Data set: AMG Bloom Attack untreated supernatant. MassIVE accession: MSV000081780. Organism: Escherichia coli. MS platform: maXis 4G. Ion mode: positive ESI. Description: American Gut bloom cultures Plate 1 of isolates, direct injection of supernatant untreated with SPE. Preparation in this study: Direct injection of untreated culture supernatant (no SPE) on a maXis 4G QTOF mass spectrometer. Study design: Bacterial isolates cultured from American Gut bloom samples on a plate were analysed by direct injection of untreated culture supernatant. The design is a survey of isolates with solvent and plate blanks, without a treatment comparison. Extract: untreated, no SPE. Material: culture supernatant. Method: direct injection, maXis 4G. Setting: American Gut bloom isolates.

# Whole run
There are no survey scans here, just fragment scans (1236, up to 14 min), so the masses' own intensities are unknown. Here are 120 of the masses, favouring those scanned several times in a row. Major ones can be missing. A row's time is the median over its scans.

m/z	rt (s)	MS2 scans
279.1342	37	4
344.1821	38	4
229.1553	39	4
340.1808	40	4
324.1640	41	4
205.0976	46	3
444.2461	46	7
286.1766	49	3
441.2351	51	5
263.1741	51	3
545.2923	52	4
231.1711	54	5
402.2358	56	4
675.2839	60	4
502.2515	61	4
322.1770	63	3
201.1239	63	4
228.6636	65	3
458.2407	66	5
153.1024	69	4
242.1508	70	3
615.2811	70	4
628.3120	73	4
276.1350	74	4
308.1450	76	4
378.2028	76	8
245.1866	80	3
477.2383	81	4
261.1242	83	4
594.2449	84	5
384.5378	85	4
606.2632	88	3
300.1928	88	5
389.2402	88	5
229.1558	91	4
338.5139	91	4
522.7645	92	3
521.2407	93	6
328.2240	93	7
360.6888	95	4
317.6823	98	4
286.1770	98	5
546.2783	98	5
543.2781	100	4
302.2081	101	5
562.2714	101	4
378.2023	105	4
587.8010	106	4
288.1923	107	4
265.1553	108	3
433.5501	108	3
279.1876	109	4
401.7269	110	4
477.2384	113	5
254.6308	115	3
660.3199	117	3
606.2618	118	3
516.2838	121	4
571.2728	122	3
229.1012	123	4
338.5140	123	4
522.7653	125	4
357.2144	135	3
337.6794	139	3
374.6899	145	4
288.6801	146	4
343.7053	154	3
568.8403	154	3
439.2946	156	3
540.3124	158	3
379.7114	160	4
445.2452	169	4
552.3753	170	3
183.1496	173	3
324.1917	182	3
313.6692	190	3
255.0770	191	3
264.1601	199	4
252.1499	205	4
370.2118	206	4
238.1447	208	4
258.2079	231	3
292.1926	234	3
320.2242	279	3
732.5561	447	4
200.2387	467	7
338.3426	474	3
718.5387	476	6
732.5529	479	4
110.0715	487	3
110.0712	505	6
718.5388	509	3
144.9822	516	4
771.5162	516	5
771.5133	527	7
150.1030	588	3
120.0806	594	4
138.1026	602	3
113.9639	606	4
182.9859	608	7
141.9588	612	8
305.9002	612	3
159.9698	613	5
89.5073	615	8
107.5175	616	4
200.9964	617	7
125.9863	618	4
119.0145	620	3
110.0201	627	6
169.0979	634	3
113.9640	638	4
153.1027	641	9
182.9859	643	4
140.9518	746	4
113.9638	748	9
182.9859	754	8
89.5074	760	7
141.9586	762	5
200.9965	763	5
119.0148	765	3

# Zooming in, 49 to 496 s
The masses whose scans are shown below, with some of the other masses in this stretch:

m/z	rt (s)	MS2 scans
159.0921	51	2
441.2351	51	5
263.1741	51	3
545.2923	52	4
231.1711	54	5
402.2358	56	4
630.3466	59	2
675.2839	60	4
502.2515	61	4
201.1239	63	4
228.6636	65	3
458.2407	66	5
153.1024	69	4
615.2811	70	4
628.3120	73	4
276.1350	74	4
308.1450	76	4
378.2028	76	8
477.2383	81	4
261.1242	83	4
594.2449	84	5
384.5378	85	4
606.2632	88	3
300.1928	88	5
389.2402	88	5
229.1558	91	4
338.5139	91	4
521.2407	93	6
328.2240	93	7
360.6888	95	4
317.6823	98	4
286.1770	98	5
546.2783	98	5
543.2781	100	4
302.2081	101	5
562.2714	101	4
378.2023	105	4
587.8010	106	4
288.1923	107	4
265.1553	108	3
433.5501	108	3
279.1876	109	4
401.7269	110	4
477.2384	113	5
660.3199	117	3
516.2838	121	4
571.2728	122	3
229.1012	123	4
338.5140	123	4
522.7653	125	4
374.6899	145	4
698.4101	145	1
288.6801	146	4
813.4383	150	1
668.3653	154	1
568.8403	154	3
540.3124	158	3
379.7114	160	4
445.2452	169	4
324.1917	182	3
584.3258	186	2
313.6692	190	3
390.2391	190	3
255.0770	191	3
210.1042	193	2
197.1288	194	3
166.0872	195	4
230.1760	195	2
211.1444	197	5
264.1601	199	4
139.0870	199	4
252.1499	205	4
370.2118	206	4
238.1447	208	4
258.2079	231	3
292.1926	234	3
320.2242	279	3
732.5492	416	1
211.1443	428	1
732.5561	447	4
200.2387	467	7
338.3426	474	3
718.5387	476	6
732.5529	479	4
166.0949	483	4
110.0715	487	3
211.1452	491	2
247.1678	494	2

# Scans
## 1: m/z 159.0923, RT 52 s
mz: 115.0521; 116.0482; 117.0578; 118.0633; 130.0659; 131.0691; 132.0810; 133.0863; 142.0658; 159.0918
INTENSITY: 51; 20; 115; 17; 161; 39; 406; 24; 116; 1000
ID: Ion C10H11N2+, likely [M+H]+ of C10H10N2; structure open. Estimated probability 0.91.
Annotated peaks:
  m/z 117.0578 C8H7N+•
  m/z 130.0659 C9H8N+ (CH3N lost)
  m/z 132.0810 C9H10N+ (HCN lost)
  m/z 142.0658 C10H8N+ (NH3 lost)
  m/z 159.0918 precursor
Ranked candidates for C10H10N2 [M+H]+:
  1,2,3,4-tetrahydropyrrolo[2,3-b]indole, c1ccc2c3c([nH]c2c1)NCC3, p=39%
  3-(aziridin-2-yl)-1H-indole, c1ccc2c(C3CN3)c[nH]c2c1, p=10%
  2-(1H-indol-3-yl)ethanimine, N=CCc1c[nH]c2ccccc12, p=6%
  something else, p=45%

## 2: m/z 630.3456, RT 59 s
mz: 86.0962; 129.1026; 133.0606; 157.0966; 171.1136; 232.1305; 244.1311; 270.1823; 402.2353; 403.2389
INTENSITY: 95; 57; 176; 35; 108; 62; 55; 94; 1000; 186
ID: Ion C27H48N7O10+, likely [M+H]+ of C27H47N7O10; structure open. Estimated probability 0.98.
Annotated peaks:
  m/z 86.0962 C5H12N+
  m/z 129.1026 C6H13N2O+
  m/z 133.0606 C4H9N2O3+
  m/z 171.1136 C8H15N2O2+
  m/z 244.1311 C11H14N7+
  m/z 270.1823 C13H24N3O3+

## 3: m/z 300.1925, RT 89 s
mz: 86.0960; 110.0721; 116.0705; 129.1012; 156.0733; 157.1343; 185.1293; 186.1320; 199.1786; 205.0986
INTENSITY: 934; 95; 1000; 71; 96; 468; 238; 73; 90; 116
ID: Ion C14H26N3O4+, likely [M+H]+ of C14H25N3O4; structure open. Estimated probability 0.92. Likely class: Carboxylic acids and derivatives.
Annotated peaks:
  m/z 86.0960 C5H12N+
  m/z 110.0721 C5H8N3+
  m/z 116.0705 C5H10NO2+
  m/z 157.1343 C8H17N2O+
  m/z 185.1293 C9H17N2O2+
  m/z 205.0986 C11H13N2O2+
Ranked candidates for C14H25N3O4 [M+H]+:
  Ala-Ile-Pro, CCC(C)C(NC(=O)C(C)N)C(=O)N1CCCC1C(=O)O, p=11%
  Ala-Leu-Pro, CC(C)CC(NC(=O)C(C)N)C(=O)N1CCCC1C(=O)O, p=9%
  something else, p=80%

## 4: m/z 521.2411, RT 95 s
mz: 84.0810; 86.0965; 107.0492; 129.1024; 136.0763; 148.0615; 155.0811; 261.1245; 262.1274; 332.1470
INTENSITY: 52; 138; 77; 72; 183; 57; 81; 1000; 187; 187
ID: The ion is C28H33N4O6+. Estimated probability 0.99.
Annotated peaks:
  m/z 84.0810 C5H10N+
  m/z 86.0965 C5H12N+
  m/z 107.0492 C7H7O+
  m/z 129.1024 C6H13N2O+
  m/z 136.0763 C8H10NO+
  m/z 148.0615 C5H10NO4+
  m/z 155.0811 C7H11N2O2+
  m/z 261.1245 C14H17N2O3+
  m/z 332.1470 C16H20N4O4+•

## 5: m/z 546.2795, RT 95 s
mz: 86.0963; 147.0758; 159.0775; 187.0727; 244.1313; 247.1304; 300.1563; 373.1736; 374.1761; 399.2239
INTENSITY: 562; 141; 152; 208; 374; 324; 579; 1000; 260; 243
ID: Ion C23H40N5O10+, likely [M+H]+ of C23H39N5O10; structure open. Estimated probability 0.93.
Annotated peaks:
  m/z 86.0963 C5H12N+
  m/z 147.0758 C5H11N2O3+
  m/z 159.0775 C6H11N2O3+
  m/z 187.0727 C7H11N2O4+
  m/z 247.1304 C10H19N2O5+
  m/z 300.1563 C13H22N3O5+

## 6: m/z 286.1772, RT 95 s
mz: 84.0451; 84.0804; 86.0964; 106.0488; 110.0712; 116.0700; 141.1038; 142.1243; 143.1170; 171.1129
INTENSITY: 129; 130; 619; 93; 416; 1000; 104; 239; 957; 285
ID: Ion C13H24N3O4+, likely [M+H]+ of C13H23N3O4; structure open. Estimated probability 0.93.
Annotated peaks:
  m/z 84.0451 C4H6NO+
  m/z 84.0804 C5H10N+
  m/z 86.0964 C5H12N+
  m/z 110.0712 C5H8N3+
  m/z 116.0700 C5H10NO2+
  m/z 143.1170 C7H15N2O+
  m/z 171.1129 C8H15N2O2+
Ranked candidates for C13H23N3O4 [M+H]+:
  Gly-Leu-Pro, CC(C)CC(NC(=O)CN)C(=O)N1CCCC1C(=O)O, p=26%
  Gly-Ile-Pro, CCC(C)C(NC(=O)CN)C(=O)N1CCCC1C(=O)O, p=11%
  CC(C)CC(N)C(=O)NCC(=O)N1CCCC1C(=O)O, p=5%
  something else, p=58%

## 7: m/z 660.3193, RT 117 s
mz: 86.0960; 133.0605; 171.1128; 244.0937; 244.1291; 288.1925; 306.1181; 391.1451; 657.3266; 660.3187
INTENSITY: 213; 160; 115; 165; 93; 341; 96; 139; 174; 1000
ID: Ion C27H46N7O12+, likely [M+H]+ of C27H45N7O12; structure open. Estimated probability 0.98.
Annotated peaks:
  m/z 86.0960 C5H12N+
  m/z 133.0605 C4H9N2O3+
  m/z 171.1128 C8H15N2O2+
  m/z 391.1451 C14H23N4O9+
  m/z 660.3187 precursor

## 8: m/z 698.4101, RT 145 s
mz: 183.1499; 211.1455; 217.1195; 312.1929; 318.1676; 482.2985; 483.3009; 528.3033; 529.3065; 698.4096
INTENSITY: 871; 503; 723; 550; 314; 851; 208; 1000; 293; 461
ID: Ion C32H56N7O10+, likely [M+H]+ of C32H55N7O10; structure open. Estimated probability 0.98.
Annotated peaks:
  m/z 183.1499 C10H19N2O+
  m/z 211.1455 C11H19N2O2+
  m/z 528.3033 C24H42N5O8+
  m/z 698.4096 precursor

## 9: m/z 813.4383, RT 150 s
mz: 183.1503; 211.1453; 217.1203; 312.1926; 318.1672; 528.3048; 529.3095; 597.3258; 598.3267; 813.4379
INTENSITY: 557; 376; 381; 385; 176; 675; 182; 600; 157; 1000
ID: Ion C36H61N8O13+, likely [M+H]+ of C36H60N8O13; structure open. Estimated probability 0.93.
Annotated peaks:
  m/z 183.1503 C10H19N2O+
  m/z 211.1453 C11H19N2O2+
  m/z 217.1203 C10H13N6+
  m/z 813.4379 precursor

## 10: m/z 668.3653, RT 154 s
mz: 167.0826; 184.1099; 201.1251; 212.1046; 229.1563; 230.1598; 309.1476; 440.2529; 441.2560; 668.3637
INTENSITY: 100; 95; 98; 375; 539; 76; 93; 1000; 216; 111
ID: Ion C30H50N7O10+, likely [M+H]+ of C30H49N7O10; structure open. Estimated probability 0.98. Likely class: Peptidomimetics.
Annotated peaks:
  m/z 167.0826 C8H11N2O2+
  m/z 229.1563 C11H21N2O3+
  m/z 668.3637 precursor

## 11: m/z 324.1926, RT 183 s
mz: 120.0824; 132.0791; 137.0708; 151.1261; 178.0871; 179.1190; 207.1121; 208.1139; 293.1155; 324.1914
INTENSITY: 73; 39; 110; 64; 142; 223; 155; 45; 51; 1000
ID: Ion C16H26N3O4+, likely [M+H]+ of C16H25N3O4; structure open. Estimated probability 0.83. Likely class: Carboxylic acids and derivatives. This scan alone may not settle the call.
Annotated peaks:
  m/z 137.0708 C7H9N2O+
  m/z 178.0871 C10H12NO2+
  m/z 179.1190 C10H15N2O+
  m/z 207.1121 C11H15N2O2+
  m/z 324.1914 precursor

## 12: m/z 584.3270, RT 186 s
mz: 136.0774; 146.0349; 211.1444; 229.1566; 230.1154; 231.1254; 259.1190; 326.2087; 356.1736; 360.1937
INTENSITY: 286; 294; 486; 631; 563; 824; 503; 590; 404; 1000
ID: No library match. Formula: undetermined.

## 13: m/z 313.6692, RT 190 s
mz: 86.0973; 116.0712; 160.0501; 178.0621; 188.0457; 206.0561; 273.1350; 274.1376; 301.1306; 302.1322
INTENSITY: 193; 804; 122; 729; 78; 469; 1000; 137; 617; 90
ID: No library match. Formula: undetermined. Low-mass fragments fit 86.0973 C5H12N+. Commonly read as 86.0973 (leucine or isoleucine immonium), though other structures fit.

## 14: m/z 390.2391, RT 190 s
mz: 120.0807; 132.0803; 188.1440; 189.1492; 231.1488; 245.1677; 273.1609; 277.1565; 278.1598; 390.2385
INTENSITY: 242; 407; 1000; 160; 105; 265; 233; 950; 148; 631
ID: Tentative composition C21H32N3O4+. Estimated probability 0.78.
Annotated peaks:
  m/z 120.0807 C8H10N+
  m/z 132.0803 C9H10N+
  m/z 188.1440 C13H18N+
  m/z 231.1488 C14H19N2O+
  m/z 273.1609 C16H21N2O2+
  m/z 277.1565 C15H21N2O3+
  m/z 390.2385 precursor

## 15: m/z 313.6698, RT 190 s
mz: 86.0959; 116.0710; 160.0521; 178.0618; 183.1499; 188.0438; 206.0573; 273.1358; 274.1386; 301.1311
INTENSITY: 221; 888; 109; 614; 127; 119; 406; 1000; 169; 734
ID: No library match. Formula: undetermined. Low-mass fragments fit 86.0959 C5H12N+. Commonly read as 86.0959 (leucine or isoleucine immonium), though other structures fit.

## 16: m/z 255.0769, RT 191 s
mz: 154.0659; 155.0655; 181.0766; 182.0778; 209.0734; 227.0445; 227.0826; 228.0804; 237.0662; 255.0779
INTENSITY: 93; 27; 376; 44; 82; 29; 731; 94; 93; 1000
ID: Ion C14H11N2O3+, likely [M+H]+ of C14H10N2O3; structure open. Estimated probability 0.97.
Annotated peaks:
  m/z 154.0659 C11H8N+
  m/z 181.0766 C12H9N2+ (C2H2O3 lost)
  m/z 227.0826 C13H11N2O2+ (CO lost)
  m/z 237.0662 C14H9N2O2+ (H2O lost)
  m/z 255.0779 precursor
Ranked candidates for C14H10N2O3 [M+H]+:
  9H-Pyrido(3,4-b)indole-3-carboxylic acid, 1-acetyl-, CC(=O)c1nc(C(=O)O)cc2c1[nH]c1ccccc12, p=15%
  O=C(O)c1cc2c([nH]c3ccccc32)c(C=CO)n1 (in silico), p=10%
  something else, p=75%

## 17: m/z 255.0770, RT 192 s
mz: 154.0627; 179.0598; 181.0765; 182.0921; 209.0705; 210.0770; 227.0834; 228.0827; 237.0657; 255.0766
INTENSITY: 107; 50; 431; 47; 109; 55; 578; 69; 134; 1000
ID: The ion is C14H11N2O3+. This scan alone may not settle the call.

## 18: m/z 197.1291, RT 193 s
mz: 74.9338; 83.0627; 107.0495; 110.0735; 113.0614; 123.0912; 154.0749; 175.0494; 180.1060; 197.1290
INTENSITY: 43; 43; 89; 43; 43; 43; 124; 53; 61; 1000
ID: Tentative composition C10H17N2O2+.

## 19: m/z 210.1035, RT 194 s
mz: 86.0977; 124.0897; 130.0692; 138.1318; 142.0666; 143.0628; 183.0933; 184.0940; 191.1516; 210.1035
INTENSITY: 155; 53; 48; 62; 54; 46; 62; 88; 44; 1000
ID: Tentative composition C13H12N3+. This scan alone may not settle the call.

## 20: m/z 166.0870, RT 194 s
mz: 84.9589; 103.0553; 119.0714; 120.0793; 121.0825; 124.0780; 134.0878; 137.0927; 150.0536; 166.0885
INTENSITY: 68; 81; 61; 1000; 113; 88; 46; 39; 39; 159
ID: Tentative composition C9H12NO2+. This scan alone may not settle the call.

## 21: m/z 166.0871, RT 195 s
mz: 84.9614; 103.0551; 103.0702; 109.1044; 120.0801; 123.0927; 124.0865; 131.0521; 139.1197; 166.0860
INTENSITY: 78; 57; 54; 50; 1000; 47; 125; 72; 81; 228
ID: The ion is C9H12NO2+. This scan alone may not settle the call. Estimated probability 0.96.
Annotated peaks:
  m/z 103.0551 C8H7+ (CH5NO2 lost)
  m/z 120.0801 C8H10N+ (CH2O2 lost)
  m/z 166.0860 precursor

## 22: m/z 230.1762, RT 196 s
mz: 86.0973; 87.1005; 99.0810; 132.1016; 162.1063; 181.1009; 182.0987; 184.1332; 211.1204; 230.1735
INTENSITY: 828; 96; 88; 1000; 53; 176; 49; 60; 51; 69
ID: Ion C12H24NO3+, likely [M+H]+ of C12H23NO3; structure open. This scan alone may not settle the call. Estimated probability 0.93.
Annotated peaks:
  m/z 86.0973 C5H12N+
  m/z 99.0810 C6H11O+
  m/z 132.1016 C6H14NO2+ (C6H10O lost)
  m/z 184.1332 C10H18NO2+ (C2H6O lost)
  m/z 230.1735 precursor

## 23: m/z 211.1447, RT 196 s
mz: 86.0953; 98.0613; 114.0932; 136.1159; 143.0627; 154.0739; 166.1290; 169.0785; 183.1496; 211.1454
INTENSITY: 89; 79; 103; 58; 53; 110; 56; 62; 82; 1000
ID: Tentatively Cyclo(proline-leucine), CC(C)CC1NC(=O)C2CCCN2C1=O or a related isomer (C11H18N2O2, [M+H]+).

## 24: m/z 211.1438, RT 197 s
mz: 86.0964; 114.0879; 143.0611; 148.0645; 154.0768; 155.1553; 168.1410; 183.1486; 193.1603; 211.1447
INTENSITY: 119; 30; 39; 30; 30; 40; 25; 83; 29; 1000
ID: Tentative composition C11H19N2O2+.

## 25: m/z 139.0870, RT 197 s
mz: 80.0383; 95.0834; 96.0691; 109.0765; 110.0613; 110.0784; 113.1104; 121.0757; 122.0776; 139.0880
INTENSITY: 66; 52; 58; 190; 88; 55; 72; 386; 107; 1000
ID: Ion C7H11N2O+, likely [M+H]+ of C7H10N2O; structure open. This scan alone may not settle the call. Estimated probability 0.89.
Annotated peaks:
  m/z 109.0765 C6H9N2+ (CH2O lost)
  m/z 121.0757 C7H9N2+ (H2O lost)
  m/z 139.0880 precursor
Ranked candidates for C7H10N2O [M+H]+:
  [(2-methyl-3-pyridinyl)amino]methanol, Cc1ncccc1NCO, p=5%
  (3-amino-5-methyl-4-pyridinyl)methanol, Cc1cncc(N)c1CO, p=5%
  (5-ethylpyrazin-2-yl)methanol, CCc1cnc(CO)cn1 (in silico), p=3%
  something else, p=87%

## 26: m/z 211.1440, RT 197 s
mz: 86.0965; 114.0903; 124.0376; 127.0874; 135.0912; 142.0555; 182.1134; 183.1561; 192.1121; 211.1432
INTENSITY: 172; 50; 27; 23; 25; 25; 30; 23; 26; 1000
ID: Tentative composition C11H19N2O2+.

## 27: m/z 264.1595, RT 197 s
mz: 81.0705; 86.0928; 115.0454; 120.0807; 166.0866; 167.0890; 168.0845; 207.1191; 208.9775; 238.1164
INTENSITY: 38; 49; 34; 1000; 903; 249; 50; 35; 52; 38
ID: Tentatively Phe-C6:0, CCCCCC(=O)NC(Cc1ccccc1)C(=O)O or a related isomer (C15H21NO3, [M+H]+). This scan alone may not settle the call. Estimated probability 0.64.
Annotated peaks:
  m/z 120.0807 C8H10N+
  m/z 166.0866 C9H12NO2+ (C6H10O lost)
Ranked candidates for C15H21NO3 [M+H]+:
  Phe-C6:0, CCCCCC(=O)NC(Cc1ccccc1)C(=O)O, p=38%
  2-(4-methylpentanoylamino)-3-phenylpropanoic acid, CC(C)CCC(=O)NC(Cc1ccccc1)C(=O)O, p=19%
  something else, p=43%

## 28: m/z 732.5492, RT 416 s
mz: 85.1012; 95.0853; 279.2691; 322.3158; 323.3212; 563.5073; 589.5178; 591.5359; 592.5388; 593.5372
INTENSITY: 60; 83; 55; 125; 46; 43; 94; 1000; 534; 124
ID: Ion C40H79NO8P+, likely [M+H]+ of C40H78NO8P; structure open. Estimated probability 0.96.
Annotated peaks:
  m/z 85.1012 C6H13+
  m/z 95.0853 C7H11+
  m/z 279.2691 C19H35O+
  m/z 589.5178 C38H69O4+
  m/z 591.5359 C38H71O4+

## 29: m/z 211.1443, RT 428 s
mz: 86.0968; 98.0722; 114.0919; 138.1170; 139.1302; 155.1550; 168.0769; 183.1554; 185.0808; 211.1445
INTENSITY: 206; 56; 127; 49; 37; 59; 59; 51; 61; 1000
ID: Ion C11H19N2O2+, likely [M+H]+ of C11H18N2O2; structure open. Estimated probability 0.96.
Annotated peaks:
  m/z 86.0968 C5H12N+
  m/z 114.0919 C6H12NO+ (C5H7NO lost)
  m/z 155.1550 C9H19N2+ (C2O2 lost)
  m/z 211.1445 precursor
Ranked candidates for C11H18N2O2 [M+H]+:
  Cyclo(proline-leucine), CC(C)CC1NC(=O)C2CCCN2C1=O, p=38%
  CCCCC1NC(=O)C2CCCN2C1=O, p=6%
  something else, p=56%

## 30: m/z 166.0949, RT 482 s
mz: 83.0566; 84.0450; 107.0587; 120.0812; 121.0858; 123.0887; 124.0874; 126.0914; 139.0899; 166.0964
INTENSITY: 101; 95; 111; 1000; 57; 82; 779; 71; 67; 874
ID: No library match. Formula: undetermined. Low-mass fragments fit 84.0450 C4H6NO+.

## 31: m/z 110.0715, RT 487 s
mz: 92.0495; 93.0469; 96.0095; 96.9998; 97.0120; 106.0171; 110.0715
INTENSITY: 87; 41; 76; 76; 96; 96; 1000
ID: Ion C5H8N3+, likely [M+H]+ of C5H7N3; structure open.

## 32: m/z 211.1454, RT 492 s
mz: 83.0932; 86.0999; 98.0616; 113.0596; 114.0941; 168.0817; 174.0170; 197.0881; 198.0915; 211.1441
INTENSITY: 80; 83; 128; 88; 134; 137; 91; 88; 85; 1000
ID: Tentative composition C11H19N2O2+.

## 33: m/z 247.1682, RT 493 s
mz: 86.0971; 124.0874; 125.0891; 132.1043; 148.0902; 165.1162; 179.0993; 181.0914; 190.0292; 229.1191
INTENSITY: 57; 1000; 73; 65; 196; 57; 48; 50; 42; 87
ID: Tentative composition C12H19N6+. This scan alone may not settle the call. Estimated probability 0.90.
Annotated peaks:
  m/z 86.0971 C5H12N+
  m/z 124.0874 C6H10N3+

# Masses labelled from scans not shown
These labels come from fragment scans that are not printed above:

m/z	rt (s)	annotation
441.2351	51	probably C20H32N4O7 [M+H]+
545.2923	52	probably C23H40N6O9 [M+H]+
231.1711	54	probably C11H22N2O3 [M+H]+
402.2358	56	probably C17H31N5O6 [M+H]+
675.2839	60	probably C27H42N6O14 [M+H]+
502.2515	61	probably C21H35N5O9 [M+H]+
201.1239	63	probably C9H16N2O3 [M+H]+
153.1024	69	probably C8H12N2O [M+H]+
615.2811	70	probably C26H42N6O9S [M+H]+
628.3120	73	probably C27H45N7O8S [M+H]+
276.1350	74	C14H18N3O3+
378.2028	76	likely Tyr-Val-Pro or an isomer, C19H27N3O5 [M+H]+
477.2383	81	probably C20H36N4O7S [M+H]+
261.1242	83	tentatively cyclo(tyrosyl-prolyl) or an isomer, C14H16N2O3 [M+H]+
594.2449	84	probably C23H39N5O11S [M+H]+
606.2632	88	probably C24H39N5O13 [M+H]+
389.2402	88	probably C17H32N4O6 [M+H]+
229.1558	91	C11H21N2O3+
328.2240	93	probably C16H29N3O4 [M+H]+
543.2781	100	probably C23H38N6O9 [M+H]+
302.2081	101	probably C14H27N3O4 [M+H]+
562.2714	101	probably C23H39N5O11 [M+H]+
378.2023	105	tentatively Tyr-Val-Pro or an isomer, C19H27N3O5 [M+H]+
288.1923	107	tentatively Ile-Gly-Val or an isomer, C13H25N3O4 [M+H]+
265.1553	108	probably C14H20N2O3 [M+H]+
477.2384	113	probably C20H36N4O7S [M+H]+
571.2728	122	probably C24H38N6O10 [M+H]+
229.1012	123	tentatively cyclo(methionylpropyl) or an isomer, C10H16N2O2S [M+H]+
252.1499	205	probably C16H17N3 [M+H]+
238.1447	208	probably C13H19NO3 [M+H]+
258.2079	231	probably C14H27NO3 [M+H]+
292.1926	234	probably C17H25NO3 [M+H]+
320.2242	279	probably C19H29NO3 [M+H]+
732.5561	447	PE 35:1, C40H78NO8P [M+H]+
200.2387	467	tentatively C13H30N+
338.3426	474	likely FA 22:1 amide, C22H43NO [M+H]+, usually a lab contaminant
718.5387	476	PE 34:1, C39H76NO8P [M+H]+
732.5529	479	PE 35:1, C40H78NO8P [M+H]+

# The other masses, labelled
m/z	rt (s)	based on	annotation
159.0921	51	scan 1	probably C10H10N2 [M+H]+
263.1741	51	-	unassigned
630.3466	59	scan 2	probably C27H47N7O10 [M+H]+
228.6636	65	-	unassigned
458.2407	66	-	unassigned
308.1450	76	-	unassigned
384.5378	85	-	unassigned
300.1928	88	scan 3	probably C14H25N3O4 [M+H]+
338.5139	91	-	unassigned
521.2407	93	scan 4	C28H33N4O6+
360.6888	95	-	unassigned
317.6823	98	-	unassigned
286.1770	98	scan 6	probably C13H23N3O4 [M+H]+
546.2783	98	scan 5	probably C23H39N5O10 [M+H]+
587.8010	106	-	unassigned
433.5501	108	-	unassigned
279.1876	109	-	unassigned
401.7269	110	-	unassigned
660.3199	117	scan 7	probably C27H45N7O12 [M+H]+
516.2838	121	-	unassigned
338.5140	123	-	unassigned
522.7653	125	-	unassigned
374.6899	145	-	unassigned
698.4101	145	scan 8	probably C32H55N7O10 [M+H]+
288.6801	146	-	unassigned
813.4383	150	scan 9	probably C36H60N8O13 [M+H]+
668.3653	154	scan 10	probably C30H49N7O10 [M+H]+
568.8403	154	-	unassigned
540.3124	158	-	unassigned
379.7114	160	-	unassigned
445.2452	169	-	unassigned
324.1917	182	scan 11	probably C16H25N3O4 [M+H]+
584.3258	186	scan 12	unassigned
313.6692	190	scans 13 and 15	unassigned
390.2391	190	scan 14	tentatively C21H32N3O4+
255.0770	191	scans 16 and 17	probably C14H10N2O3 [M+H]+
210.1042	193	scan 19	tentatively C13H12N3+
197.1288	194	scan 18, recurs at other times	tentatively C10H17N2O2+ (perhaps background, or a peak's tail)
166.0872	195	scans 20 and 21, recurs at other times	tentatively C9H12NO2+ (perhaps background, or a peak's tail)
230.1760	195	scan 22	probably C12H23NO3 [M+H]+
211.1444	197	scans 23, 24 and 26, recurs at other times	tentatively Cyclo(proline-leucine) or an isomer, C11H18N2O2 [M+H]+ (perhaps background, or a peak's tail)
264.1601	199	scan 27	tentatively Phe-C6:0 or an isomer, C15H21NO3 [M+H]+
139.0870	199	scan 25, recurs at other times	probably C7H10N2O [M+H]+ (perhaps background, or a peak's tail)
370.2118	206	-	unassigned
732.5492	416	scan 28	probably C40H78NO8P [M+H]+
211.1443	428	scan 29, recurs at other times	probably C11H18N2O2 [M+H]+ (perhaps background, or a peak's tail)
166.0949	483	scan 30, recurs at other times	unassigned (perhaps background, or a peak's tail)
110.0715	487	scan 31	probably C5H7N3 [M+H]+
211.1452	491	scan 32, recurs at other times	tentatively C11H19N2O2+ (perhaps background, or a peak's tail)
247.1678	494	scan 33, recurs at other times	tentatively C12H19N6+ (perhaps background, or a peak's tail)